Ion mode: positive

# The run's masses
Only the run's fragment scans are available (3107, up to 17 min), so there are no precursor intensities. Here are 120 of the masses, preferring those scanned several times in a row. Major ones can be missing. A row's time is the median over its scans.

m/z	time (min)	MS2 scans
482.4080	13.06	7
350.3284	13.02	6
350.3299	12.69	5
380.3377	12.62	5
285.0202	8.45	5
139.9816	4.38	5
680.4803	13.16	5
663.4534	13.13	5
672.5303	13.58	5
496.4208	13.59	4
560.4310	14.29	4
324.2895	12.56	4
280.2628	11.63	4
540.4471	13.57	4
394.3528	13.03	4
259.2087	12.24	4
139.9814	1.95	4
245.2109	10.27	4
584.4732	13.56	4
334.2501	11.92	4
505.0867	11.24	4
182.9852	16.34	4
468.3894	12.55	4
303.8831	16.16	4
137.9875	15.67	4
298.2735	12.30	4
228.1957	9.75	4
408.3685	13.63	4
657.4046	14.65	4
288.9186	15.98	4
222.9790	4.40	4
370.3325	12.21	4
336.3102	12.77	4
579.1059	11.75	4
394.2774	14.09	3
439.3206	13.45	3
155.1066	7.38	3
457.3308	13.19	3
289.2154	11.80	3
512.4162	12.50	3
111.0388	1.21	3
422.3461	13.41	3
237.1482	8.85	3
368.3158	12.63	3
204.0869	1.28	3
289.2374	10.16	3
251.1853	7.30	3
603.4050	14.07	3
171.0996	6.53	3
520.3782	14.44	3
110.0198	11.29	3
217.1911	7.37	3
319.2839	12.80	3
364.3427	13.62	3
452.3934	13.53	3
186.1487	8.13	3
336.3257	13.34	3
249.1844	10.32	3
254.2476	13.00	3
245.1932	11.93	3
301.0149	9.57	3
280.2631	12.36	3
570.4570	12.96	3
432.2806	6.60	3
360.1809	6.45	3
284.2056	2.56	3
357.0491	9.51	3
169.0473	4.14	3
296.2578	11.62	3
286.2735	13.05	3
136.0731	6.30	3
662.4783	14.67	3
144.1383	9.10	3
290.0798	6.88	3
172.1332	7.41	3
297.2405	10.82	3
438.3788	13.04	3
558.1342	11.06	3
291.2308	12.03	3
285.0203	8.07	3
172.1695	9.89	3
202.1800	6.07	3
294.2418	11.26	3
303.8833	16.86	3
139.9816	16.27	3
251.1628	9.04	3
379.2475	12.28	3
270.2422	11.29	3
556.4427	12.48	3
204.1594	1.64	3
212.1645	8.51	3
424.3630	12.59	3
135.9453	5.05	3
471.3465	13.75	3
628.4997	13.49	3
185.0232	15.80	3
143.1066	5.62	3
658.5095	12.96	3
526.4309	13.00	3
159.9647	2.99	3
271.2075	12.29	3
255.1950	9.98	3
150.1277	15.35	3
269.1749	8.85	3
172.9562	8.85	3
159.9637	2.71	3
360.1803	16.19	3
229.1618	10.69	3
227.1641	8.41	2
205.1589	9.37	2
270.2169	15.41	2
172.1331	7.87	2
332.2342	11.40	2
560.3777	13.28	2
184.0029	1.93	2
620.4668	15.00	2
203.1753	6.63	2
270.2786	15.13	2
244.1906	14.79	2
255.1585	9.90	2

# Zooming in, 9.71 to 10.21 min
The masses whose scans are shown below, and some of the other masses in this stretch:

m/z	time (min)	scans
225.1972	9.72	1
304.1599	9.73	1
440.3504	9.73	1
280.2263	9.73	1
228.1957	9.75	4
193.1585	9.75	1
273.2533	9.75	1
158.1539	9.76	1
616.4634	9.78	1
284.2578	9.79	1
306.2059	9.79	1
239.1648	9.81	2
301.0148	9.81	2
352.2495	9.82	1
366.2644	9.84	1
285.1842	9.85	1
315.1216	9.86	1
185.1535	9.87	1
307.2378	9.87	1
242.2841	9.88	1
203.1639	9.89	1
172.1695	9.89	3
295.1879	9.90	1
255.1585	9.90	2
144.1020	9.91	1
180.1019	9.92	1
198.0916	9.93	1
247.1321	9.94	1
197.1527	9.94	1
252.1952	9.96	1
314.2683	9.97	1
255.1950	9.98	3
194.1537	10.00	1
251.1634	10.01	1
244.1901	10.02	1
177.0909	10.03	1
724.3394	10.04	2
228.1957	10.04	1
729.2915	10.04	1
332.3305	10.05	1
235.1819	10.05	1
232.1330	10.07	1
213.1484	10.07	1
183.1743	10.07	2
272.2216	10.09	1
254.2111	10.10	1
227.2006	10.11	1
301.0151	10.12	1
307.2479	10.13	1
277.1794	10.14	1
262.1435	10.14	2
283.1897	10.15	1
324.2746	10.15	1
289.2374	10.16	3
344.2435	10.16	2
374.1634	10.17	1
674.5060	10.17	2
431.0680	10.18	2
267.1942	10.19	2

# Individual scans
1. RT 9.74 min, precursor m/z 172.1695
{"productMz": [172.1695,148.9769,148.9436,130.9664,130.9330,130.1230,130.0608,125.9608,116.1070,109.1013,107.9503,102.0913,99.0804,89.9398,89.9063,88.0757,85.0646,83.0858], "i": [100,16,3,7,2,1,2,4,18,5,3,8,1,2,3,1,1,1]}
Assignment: Mass differences fit C4H8 to 116.1070. Ion C10H22NO+, likely [M+H]+ of C10H21NO; structure open.

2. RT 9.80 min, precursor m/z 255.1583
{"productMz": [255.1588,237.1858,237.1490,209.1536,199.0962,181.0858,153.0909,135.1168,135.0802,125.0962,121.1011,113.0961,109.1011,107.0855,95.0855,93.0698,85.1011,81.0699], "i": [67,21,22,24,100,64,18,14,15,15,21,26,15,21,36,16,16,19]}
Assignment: Mass differences fit CH2O2 to 209.1536, C4H8 to 199.0962, C6H10O4 to 109.1011. Tentative composition C14H23O4+. This scan alone may not settle the call.

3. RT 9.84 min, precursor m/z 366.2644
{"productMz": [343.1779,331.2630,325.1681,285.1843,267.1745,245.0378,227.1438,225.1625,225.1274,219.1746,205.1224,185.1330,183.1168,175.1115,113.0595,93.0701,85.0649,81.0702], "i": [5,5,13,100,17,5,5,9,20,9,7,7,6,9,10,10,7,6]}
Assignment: Tentative composition C21H36NO4+.

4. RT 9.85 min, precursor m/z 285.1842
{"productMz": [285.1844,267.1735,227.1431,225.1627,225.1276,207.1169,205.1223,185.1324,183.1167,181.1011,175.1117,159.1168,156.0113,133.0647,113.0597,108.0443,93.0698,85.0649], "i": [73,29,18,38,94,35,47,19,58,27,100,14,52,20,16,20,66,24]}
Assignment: Tentative composition C19H25O2+.

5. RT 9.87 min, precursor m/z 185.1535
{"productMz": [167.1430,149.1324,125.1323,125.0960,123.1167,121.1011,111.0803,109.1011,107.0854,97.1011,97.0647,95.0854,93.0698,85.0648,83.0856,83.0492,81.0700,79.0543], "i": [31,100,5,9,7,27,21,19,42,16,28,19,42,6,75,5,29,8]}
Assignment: Level 2: delta-Undecalactone | C11H20O2 | [M+H]+ | CCCCCCC1CCCC(=O)O1 Could also be gamma-Undecalactone (CCCCCCCC1CCC(=O)O1).

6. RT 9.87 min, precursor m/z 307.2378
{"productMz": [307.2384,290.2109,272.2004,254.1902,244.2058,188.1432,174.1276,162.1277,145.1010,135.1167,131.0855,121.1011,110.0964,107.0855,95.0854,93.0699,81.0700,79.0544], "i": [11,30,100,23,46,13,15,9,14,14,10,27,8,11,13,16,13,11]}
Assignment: Composition C18H31N2O2+; not identified further.
Chance of each structure for C18H27NO2 [M+NH4]+: 15% N#CCCCCC=CCC=CCC=CCCCCC(=O)O (in silico); 85% not listed

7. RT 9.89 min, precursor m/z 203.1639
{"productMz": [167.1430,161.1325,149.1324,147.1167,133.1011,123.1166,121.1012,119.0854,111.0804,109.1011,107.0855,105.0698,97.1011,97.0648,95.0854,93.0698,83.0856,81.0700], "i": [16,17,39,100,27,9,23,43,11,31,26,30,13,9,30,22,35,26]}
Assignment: Mass differences fit 2 H2O to 167.1430, 3 H2O to 149.1324. Ion C11H23O3+, likely [M+H]+ of C11H22O3; structure open.
Chance of each structure for C11H22O3 [M+H]+: 41% 11-hydroxyundecanoic acid, O=C(O)CCCCCCCCCCO; 59% not listed

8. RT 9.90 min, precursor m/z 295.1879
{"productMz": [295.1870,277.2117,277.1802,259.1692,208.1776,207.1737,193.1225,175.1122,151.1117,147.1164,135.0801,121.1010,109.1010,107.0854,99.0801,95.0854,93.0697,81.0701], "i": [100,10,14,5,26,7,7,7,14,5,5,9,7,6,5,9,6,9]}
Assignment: Low-mass fragments fit 109.1010 C8H13+, 95.0854 C7H11+, 93.0697 C7H9+, 81.0701 C6H9+.

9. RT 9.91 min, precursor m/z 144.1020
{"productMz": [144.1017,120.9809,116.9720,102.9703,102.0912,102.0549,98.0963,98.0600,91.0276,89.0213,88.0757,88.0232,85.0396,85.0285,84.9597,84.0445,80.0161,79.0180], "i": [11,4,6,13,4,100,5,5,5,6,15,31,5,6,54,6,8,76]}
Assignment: Composition C7H14NO2+; not identified further.

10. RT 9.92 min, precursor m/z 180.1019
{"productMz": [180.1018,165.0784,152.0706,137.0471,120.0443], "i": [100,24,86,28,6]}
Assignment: Ion C10H14NO2+, likely [M+H]+ of C10H13NO2; structure open. Class: Benzene and substituted derivatives.
Chance of each structure for C10H13NO2 [M+H]+: 46% ethyl 4-(methylamino)benzoate, CCOC(=O)c1ccc(NC)cc1; 54% not listed

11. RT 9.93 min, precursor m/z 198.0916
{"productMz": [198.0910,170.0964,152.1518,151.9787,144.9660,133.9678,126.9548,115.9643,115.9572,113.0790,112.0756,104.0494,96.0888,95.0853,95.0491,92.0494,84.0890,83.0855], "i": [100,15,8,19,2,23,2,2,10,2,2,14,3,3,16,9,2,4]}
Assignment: Mass differences fit CO to 170.0964. Tentative composition C13H12NO+. May be an in-source fragment.

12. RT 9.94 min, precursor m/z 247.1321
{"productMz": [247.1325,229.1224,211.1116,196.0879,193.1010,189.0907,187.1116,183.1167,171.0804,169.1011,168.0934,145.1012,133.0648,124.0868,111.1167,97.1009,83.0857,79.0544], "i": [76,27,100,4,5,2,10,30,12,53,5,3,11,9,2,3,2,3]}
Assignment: Composition C15H19O3+; not identified further.

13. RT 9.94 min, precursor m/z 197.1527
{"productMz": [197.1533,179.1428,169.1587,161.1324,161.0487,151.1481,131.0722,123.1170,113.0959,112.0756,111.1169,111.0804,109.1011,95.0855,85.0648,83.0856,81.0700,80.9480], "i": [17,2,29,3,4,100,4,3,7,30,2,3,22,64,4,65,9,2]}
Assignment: Composition C12H21O2+; not identified further.

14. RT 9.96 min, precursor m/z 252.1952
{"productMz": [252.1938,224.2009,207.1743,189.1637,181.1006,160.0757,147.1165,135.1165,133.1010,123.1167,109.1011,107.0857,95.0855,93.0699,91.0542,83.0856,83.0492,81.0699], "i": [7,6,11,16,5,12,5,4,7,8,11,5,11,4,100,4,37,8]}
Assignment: Composition C15H26NO2+; not identified further.

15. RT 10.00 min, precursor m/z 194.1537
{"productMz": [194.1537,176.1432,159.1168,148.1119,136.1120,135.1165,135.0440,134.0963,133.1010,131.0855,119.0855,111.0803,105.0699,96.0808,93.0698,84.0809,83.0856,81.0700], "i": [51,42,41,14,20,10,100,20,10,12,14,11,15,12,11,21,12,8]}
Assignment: Mass differences fit H2O to 176.1432, H2O + NH3 to 159.1168, C2H6O to 148.1119. Ion C12H20NO+, likely [M+H]+ of C12H19NO; structure open.

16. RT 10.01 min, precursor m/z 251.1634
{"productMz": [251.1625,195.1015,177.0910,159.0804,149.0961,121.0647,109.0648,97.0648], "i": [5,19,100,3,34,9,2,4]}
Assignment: Composition C15H23O3+; not identified further.

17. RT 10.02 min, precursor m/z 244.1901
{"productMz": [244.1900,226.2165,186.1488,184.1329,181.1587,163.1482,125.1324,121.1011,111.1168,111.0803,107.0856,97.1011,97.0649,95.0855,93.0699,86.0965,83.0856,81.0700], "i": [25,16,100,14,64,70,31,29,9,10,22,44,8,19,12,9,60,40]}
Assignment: Composition C13H26NO3+; not identified further.

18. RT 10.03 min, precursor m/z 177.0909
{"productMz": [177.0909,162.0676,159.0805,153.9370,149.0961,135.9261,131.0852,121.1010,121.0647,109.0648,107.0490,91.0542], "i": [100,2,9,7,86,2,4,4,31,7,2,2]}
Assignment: Composition C11H13O2+; not identified further.

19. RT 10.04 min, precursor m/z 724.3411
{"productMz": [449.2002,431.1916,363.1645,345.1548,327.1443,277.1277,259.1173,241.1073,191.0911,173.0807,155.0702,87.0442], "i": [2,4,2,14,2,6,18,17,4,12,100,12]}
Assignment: Ion C32H54NO17+, likely [M+NH4]+ of C32H50O17; structure open.
Chance of each structure for C32H50O17 [M+NH4]+: 24% CC(O)CC(=O)OC(C)CC(=O)OC(C)CC(=O)OC(C)CC(=O)OC(C)CC(=O)OC(C)CC(=O)OC(C)CC(=O)OC(C)CC(=O)O (in silico); 76% not listed

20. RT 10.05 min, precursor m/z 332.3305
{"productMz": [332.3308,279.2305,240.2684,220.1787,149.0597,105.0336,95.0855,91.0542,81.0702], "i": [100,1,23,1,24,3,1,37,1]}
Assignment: Composition C23H42N+; not identified further.

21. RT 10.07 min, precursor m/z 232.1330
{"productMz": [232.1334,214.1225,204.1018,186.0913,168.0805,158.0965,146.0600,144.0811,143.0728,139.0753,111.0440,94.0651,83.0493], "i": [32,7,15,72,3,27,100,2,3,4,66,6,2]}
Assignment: Ion C14H18NO2+, likely [M+H]+ of C14H17NO2; structure open.

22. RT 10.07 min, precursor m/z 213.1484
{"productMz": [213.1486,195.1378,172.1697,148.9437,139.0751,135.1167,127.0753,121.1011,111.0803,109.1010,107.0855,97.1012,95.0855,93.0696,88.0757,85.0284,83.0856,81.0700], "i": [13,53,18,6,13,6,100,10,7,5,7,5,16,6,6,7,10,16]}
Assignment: Composition C12H21O3+; not identified further.

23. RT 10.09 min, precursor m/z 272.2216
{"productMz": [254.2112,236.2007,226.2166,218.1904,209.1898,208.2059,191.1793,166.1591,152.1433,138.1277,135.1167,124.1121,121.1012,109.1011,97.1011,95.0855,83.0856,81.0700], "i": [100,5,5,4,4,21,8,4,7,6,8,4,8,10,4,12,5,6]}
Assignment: Ion C15H30NO3+, likely [M+H]+ of C15H29NO3; structure open.
Chance of each structure for C15H29NO3 [M+H]+: 16% 15-amino-15-oxopentadecanoic acid, NC(=O)CCCCCCCCCCCCCC(=O)O (in silico); 84% not listed

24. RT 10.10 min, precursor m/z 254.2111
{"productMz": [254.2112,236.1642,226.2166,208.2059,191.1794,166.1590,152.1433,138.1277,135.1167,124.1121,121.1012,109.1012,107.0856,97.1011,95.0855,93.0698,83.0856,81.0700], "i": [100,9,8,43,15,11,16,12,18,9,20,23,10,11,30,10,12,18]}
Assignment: Appears at about the same time as scan 23, and together they fit one molecule, C15H29NO3, as [M+H]+ there and [M+H-H2O]+ here. The ion is then C15H28NO2+.

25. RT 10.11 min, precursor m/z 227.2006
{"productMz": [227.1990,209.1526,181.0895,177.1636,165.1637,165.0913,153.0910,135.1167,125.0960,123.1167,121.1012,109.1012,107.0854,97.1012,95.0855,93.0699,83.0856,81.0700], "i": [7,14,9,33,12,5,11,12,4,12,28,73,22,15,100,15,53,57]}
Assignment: Composition C14H27O2+; not identified further.

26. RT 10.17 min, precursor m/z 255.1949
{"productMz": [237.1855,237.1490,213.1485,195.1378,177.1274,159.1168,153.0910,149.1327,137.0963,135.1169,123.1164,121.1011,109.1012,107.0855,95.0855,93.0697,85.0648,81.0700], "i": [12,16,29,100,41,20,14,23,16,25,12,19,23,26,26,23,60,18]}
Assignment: Composition C15H27O3+; not identified further.

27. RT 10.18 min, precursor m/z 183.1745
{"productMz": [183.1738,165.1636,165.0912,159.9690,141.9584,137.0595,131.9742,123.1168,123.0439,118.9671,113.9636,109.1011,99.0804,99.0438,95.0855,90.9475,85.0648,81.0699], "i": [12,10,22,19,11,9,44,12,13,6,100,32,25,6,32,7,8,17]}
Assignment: Ion C12H23O+, likely [M+H]+ of C12H22O; structure open. Much of the strong signal is not assigned to this ion.

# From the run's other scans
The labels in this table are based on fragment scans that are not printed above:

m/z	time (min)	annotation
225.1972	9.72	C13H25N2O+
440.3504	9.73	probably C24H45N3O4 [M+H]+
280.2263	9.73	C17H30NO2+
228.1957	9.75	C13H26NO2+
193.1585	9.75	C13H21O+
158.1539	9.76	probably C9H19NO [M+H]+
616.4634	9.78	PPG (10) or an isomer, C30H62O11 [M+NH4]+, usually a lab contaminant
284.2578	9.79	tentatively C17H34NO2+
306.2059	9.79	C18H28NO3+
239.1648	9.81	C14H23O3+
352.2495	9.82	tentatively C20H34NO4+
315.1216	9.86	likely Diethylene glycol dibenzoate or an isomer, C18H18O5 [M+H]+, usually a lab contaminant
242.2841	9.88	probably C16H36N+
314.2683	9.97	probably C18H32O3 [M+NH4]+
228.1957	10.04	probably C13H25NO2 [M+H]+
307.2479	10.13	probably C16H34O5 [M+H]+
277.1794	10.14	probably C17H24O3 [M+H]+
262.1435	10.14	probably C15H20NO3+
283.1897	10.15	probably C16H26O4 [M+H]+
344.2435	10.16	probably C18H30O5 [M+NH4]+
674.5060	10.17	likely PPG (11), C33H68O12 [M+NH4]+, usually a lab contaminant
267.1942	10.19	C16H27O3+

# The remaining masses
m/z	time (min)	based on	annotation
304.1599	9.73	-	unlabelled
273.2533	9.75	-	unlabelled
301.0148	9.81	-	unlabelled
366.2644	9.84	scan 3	tentatively C21H36NO4+
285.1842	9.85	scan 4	tentatively C19H25O2+
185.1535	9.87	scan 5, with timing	putatively delta-Undecalactone or an isomer, C11H20O2 [M+H]+, though it may just be [M+H-H2O]+ of the molecule that gives 203.1639 (C11H22O3)
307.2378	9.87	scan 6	C18H31N2O2+
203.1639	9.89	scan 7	probably C11H22O3 [M+H]+
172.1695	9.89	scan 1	probably C10H21NO [M+H]+
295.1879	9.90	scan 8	unlabelled
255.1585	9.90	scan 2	tentatively C14H23O4+
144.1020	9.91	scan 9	C7H14NO2+
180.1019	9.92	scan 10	probably C10H13NO2 [M+H]+
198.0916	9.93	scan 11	tentatively C13H12NO+
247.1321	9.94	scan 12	C15H19O3+
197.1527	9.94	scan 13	C12H21O2+
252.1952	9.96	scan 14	C15H26NO2+
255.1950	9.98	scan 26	C15H27O3+
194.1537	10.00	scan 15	probably C12H19NO [M+H]+
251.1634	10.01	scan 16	C15H23O3+
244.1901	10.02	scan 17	C13H26NO3+
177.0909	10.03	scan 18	C11H13O2+
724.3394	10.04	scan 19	probably C32H50O17 [M+NH4]+
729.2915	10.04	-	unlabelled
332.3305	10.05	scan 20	C23H42N+
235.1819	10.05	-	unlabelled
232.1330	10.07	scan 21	probably C14H17NO2 [M+H]+
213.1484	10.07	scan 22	C12H21O3+
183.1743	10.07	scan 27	probably C12H22O [M+H]+ (the spectrum may be mixed)
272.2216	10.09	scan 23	probably C15H29NO3 [M+H]+
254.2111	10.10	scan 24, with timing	probably [M+H-H2O]+ of the molecule that gives 272.2216 (C15H29NO3)
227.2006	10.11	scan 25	C14H27O2+
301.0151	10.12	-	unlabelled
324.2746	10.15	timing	probably [M+NH4]+ of the molecule that gives 307.2479 (C16H34O5)
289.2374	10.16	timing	probably [M+H-H2O]+ of the molecule that gives 307.2479 (C16H34O5)
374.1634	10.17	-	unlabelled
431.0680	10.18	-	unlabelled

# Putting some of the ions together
- At 10.09 min, 2 masses probably come from one molecule, C15H29NO3: 272.2216 [M+H]+ and 254.2111 [M+H-H2O]+.
- At 10.13 min, 3 masses probably come from one molecule, C16H34O5: 307.2479 [M+H]+, 324.2746 [M+NH4]+ and 289.2374 [M+H-H2O]+.